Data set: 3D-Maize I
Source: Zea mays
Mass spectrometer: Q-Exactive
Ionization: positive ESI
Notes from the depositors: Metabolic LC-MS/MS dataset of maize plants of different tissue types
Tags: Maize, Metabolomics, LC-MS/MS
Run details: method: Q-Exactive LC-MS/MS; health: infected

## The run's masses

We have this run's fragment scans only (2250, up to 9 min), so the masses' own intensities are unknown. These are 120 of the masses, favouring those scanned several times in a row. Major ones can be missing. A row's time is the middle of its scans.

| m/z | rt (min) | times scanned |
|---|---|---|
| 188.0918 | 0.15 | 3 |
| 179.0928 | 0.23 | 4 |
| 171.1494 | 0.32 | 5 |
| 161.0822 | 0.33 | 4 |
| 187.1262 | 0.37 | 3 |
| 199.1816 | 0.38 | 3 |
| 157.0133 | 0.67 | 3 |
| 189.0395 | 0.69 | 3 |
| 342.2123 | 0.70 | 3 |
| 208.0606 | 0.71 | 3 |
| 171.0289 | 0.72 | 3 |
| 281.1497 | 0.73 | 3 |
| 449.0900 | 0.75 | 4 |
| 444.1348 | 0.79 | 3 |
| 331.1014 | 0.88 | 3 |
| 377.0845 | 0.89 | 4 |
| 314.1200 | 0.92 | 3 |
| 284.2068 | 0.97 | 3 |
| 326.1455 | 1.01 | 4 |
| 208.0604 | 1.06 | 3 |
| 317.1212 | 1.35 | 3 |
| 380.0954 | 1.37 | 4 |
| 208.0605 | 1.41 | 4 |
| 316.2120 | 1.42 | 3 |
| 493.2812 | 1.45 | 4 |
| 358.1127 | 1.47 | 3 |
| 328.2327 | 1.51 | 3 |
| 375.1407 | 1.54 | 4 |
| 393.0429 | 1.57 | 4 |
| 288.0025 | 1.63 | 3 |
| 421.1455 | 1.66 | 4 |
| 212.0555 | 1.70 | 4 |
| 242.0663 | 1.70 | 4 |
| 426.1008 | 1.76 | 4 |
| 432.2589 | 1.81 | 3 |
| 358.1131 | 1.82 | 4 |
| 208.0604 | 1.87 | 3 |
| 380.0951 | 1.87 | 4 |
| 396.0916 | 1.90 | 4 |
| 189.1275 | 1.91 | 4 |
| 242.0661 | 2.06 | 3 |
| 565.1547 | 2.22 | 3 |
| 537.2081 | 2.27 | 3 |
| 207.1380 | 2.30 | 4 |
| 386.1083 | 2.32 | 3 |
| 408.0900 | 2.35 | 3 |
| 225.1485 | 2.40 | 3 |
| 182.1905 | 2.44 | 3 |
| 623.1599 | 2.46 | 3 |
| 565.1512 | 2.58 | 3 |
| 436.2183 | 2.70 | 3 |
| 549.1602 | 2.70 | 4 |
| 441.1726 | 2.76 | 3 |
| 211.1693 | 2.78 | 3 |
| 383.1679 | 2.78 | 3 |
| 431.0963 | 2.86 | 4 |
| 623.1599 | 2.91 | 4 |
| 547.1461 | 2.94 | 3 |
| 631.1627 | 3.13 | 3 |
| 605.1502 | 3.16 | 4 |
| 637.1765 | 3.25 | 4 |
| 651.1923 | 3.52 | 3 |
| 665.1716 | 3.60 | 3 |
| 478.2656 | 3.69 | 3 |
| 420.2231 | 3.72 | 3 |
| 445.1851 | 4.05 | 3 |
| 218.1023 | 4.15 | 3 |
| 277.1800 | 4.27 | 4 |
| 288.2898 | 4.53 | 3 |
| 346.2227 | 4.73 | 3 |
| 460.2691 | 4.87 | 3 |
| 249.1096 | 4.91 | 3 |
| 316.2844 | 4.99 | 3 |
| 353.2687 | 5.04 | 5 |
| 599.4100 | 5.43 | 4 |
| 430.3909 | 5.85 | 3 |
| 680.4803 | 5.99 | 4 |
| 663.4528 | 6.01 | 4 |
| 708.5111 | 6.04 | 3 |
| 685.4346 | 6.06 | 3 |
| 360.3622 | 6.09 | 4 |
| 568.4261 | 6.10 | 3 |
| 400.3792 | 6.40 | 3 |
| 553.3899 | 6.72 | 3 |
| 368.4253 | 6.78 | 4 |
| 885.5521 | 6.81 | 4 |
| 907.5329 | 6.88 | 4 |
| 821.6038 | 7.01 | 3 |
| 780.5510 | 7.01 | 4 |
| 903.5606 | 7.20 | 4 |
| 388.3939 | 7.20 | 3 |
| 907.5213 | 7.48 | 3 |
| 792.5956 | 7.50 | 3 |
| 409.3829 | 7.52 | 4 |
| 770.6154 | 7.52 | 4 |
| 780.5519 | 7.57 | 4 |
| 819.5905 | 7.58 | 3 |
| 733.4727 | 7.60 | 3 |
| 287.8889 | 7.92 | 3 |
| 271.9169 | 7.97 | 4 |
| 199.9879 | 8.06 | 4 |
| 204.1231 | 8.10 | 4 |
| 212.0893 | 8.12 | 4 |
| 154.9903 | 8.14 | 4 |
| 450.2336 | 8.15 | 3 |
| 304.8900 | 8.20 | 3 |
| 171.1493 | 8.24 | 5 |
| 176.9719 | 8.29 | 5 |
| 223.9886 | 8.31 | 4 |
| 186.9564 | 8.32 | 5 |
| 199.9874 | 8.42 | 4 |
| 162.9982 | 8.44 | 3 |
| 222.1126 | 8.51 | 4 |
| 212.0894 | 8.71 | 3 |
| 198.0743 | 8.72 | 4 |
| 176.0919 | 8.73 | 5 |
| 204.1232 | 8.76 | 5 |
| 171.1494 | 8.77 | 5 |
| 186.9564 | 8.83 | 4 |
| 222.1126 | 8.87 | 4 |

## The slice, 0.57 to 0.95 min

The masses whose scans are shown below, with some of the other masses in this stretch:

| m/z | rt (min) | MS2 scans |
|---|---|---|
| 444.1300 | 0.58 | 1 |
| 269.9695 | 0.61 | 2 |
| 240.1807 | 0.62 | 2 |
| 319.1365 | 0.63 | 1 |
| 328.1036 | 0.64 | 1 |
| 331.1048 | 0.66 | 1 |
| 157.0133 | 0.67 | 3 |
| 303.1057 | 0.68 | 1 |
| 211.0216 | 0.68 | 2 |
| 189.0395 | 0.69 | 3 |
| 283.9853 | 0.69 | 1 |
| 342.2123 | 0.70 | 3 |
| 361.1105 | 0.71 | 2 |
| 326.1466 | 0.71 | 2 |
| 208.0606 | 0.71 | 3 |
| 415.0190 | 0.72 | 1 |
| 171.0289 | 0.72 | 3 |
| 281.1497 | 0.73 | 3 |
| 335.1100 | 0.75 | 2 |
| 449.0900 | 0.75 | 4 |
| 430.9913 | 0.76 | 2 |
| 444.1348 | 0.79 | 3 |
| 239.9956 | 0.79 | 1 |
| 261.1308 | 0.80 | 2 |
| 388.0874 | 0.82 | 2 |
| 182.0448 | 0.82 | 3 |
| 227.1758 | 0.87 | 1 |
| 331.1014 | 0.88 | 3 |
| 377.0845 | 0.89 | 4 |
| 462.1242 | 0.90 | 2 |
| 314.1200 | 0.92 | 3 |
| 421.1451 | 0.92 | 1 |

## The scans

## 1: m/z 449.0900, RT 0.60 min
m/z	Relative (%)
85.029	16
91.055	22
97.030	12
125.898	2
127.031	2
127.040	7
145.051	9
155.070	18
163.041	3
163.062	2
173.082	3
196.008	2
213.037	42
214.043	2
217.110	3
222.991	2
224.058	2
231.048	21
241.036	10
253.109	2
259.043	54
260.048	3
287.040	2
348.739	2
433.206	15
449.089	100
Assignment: Tentatively COC(=O)C1OC(OC2(C(=O)OC)OC(C(=O)OC)C(O)C2O)C(O)C(O)C1O or a related isomer (C15H22O14, [M+Na]+). Confidence 0.51.
Chance of each structure for C15H22O14 [M+Na]+: COC(=O)C1OC(OC2(C(=O)OC)OC(C(=O)OC)C(O)C2O)C(O)C(O)C1O 28%; COC1C(C(=O)O)OC(OC2C(C(=O)O)OC(O)C(O)C2OC(C)=O)C(O)C1O (in silico) 5%; not listed 67%
Assigned peaks: 85.029 C4H5O2+; 91.055 C7H7+; 155.070 C8H11O3+; 213.037 C7H10NaO6+; 231.048 C7H12NaO7+; 241.036 C10H9O7+; 259.043 C8H12NaO8+; 287.040 C11H11O9+; 449.089 precursor

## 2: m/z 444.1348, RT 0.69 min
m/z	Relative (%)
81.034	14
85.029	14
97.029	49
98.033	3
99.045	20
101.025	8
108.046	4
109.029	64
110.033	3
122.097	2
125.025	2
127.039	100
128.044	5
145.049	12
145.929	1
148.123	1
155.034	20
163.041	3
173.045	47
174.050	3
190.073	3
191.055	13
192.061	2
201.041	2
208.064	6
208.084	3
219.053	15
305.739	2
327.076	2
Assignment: Appears at about the same time as scan 1, and together they fit one molecule, C15H22O14, as [M+Na]+ there and [M+NH4]+ here. So this ion is probably C15H26NO14+.
Assigned peaks: 81.034 C5H5O+; 85.029 C4H5O2+; 97.029 C5H5O2+; 99.045 C5H7O2+; 109.029 C6H5O2+; 127.039 C6H7O3+; 145.049 C6H9O4+; 155.034 C7H7O4+; 173.045 C7H9O5+; 191.055 C7H11O6+; 219.053 C11H9NO4+•

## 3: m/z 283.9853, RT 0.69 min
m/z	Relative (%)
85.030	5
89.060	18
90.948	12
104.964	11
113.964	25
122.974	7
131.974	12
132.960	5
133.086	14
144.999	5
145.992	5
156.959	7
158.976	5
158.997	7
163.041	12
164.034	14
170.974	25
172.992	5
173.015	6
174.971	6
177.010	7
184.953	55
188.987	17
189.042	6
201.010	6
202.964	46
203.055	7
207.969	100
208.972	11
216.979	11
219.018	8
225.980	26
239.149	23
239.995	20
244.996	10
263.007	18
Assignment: Reads as inorganic or metal-containing ion. Confidence 0.80.

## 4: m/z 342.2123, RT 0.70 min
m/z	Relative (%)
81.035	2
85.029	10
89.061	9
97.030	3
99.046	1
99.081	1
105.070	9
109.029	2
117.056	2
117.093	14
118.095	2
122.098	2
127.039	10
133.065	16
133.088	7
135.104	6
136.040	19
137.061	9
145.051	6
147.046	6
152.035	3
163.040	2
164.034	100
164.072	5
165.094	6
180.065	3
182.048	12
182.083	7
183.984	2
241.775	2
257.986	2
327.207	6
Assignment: Fragments with one fitting formula: 105.070 C8H9+, 85.029 C4H5O2+.

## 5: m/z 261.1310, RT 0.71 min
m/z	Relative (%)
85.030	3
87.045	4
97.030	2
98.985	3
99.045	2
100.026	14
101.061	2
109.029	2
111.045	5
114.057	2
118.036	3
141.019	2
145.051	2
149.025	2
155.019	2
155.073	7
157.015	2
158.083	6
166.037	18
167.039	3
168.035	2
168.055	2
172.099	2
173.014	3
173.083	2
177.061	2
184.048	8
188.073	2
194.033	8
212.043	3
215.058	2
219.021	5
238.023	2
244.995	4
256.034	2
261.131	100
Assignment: Composition C10H22NaO6+; not identified further. Another ion of the same compound would help confirm this.

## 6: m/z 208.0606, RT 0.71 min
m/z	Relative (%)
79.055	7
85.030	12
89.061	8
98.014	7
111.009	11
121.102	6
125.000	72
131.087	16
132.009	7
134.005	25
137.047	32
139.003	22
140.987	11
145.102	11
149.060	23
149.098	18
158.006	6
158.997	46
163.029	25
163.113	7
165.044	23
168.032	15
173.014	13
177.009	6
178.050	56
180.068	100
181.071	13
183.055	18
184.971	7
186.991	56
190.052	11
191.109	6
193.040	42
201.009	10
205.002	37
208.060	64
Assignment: Composition C10H10NO4+; not identified further. This scan alone may not settle the call.

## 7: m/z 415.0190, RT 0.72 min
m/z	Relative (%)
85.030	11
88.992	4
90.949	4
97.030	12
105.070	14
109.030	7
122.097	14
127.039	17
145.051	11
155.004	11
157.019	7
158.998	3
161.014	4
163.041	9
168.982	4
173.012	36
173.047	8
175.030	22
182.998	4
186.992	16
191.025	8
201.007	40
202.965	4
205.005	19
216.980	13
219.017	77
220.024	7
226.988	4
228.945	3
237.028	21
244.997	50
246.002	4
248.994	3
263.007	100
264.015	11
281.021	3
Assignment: Fragments with one fitting formula: 127.039 C6H7O3+, 122.097 C8H12N+, 105.070 C8H9+.

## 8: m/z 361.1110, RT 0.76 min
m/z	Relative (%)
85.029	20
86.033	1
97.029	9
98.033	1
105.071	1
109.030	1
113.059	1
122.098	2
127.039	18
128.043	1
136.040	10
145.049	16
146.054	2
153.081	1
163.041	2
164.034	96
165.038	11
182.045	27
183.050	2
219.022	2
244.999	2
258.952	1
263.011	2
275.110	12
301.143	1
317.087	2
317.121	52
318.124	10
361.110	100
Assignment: C13H22NaO10+; most likely C13H22O10 as [M+Na]+. No structure assigned.

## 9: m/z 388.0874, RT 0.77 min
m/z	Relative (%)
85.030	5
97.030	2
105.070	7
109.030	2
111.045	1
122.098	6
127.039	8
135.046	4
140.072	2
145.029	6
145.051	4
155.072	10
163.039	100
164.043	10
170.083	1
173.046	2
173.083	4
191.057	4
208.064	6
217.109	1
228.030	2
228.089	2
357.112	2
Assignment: C15H18NO11+; most likely C15H14O11 as [M+NH4]+. No structure assigned. Confidence 0.88.
Chance of each structure for C15H14O11 [M+NH4]+: 2-O-Caffeoylhydroxycitric acid, O=C(O)CC(O)(C(=O)O)C(OC(=O)C=Cc1ccc(O)c(O)c1)C(=O)O 23%; not listed 77%
Assigned peaks: 105.070 C8H9+; 127.039 C6H7O3+; 145.029 C9H5O2+; 155.072 C11H9N+•; 163.039 C9H7O3+

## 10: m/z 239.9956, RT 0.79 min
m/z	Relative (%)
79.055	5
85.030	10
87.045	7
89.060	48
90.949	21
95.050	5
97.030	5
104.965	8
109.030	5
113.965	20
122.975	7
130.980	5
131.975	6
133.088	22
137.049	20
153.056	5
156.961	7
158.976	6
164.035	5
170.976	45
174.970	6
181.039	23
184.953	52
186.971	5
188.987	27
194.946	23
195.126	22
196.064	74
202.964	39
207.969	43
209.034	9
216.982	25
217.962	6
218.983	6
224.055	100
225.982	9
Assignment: Reads as inorganic or metal-containing ion. This scan alone may not settle the call. Confidence 0.78.

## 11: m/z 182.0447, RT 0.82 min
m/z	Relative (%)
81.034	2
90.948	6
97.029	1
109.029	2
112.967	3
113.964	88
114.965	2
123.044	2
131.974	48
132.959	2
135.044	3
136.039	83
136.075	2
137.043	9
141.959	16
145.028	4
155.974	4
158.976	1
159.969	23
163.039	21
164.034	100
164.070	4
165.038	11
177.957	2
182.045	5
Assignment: [M+H]+ of C8H7NO4, probably DIBOA, O=C1C(O)Oc2ccccc2N1O. Some main peaks are unassigned, so the spectrum may be mixed.

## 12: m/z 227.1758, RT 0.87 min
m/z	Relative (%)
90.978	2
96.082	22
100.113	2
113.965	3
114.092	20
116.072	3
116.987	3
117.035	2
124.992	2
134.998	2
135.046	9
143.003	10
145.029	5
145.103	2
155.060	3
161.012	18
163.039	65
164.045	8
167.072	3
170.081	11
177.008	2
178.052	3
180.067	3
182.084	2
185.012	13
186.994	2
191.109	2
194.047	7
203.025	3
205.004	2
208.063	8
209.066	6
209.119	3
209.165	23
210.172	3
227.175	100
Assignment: Best ion formula, uncertain: C12H23N2O2+.

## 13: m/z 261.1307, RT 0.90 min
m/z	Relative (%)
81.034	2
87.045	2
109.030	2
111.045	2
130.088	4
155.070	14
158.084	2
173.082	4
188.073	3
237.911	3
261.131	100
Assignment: [M+Na]+ of C10H22O6, probably pentaethylene glycol, OCCOCCOCCOCCOCCO. Another ion of the same compound would help confirm this. Confidence 0.81.
Assigned peaks: 81.034 C5H5O+; 155.070 C8H11O3+; 173.082 C8H13O4+; 261.131 precursor

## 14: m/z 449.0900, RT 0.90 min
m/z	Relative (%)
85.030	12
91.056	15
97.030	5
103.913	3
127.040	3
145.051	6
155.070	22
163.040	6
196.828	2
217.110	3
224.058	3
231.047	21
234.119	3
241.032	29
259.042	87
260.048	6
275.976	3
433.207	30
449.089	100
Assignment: Tentatively COC(=O)C1OC(OC2(C(=O)OC)OC(C(=O)OC)C(O)C2O)C(O)C(O)C1O or a related isomer (C15H22O14, [M+Na]+). Confidence 0.51.
Chance of each structure for C15H22O14 [M+Na]+: COC(=O)C1OC(OC2(C(=O)OC)OC(C(=O)OC)C(O)C2O)C(O)C(O)C1O 28%; COC1C(C(=O)O)OC(OC2C(C(=O)O)OC(O)C(O)C2OC(C)=O)C(O)C1O (in silico) 5%; not listed 67%
Assigned peaks: 155.070 C8H11O3+; 163.040 C9H7O3+; 231.047 C7H12NaO7+; 241.032 C8H10NaO7+; 259.042 C8H12NaO8+; 449.089 precursor

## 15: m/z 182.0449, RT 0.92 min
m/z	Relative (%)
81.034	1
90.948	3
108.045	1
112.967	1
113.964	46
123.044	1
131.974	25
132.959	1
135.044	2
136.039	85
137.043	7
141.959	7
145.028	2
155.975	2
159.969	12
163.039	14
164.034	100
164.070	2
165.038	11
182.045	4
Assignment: [M+H]+ of C8H7NO4, probably DIBOA, O=C1C(O)Oc2ccccc2N1O. Confidence 0.76.
Chance of each structure for C8H7NO4 [M+H]+: DIBOA, O=C1C(O)Oc2ccccc2N1O 76%; O=C1Nc2ccc(O)cc2OC1O 4%; not listed 20%
Assigned peaks: 136.039 C7H6NO2+; 164.034 C8H6NO3+; 182.045 precursor

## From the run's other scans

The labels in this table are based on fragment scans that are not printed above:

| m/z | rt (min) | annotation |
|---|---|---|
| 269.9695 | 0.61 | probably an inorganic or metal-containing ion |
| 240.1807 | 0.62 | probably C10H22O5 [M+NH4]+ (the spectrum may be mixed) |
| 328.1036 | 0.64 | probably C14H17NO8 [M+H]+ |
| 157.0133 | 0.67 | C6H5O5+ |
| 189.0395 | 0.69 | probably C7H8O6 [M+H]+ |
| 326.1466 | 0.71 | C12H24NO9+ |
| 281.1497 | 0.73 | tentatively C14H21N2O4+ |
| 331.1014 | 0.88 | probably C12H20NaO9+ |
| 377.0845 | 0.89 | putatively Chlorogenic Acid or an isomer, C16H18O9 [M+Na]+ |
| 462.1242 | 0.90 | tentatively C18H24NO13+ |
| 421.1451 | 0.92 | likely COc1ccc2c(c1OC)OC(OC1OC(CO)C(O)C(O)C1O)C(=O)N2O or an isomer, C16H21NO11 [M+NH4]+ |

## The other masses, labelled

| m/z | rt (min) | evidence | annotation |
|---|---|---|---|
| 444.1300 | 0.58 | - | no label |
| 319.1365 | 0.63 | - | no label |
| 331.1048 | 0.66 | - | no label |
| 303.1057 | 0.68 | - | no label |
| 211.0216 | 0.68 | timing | probably [M+Na]+ of the molecule that gives 189.0395 (C7H8O6) |
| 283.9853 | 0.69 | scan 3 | probably an inorganic or metal-containing ion |
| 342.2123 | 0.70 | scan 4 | no label |
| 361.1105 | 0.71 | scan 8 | probably C13H22O10 [M+Na]+ |
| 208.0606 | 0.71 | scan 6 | probably C10H10NO4+ |
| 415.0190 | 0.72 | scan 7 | no label |
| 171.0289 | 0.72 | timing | probably [M+H-H2O]+ of the molecule that gives 189.0395 (C7H8O6) |
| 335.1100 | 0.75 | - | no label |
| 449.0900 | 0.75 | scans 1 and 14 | tentatively COC(=O)C1OC(OC2(C(=O)OC)OC(C(=O)OC)C(O)C2O)C(O)C(O)C1O or an isomer, C15H22O14 [M+Na]+ |
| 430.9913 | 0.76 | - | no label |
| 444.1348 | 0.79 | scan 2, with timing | probably [M+NH4]+ of the molecule that gives 449.0900 (C15H22O14) |
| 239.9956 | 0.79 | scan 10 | probably an inorganic or metal-containing ion |
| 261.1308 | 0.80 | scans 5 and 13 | likely pentaethylene glycol, C10H22O6 [M+Na]+, usually a lab contaminant |
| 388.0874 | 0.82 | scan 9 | probably C15H14O11 [M+NH4]+ |
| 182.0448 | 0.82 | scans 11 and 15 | likely DIBOA, C8H7NO4 [M+H]+ (the spectrum may be mixed) |
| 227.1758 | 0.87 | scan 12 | tentatively C12H23N2O2+ |
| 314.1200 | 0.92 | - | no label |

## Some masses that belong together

- At 0.69 min, 3 masses probably come from one molecule, C7H8O6: 189.0395 [M+H]+, 211.0216 [M+Na]+ and 171.0289 [M+H-H2O]+.
- At 0.75 min, 2 masses probably come from one molecule, tentatively COC(=O)C1OC(OC2(C(=O)OC)OC(C(=O)OC)C(O)C2O)C(O)C(O)C1O or an isomer (C15H22O14): 449.0900 [M+Na]+ and 444.1348 [M+NH4]+.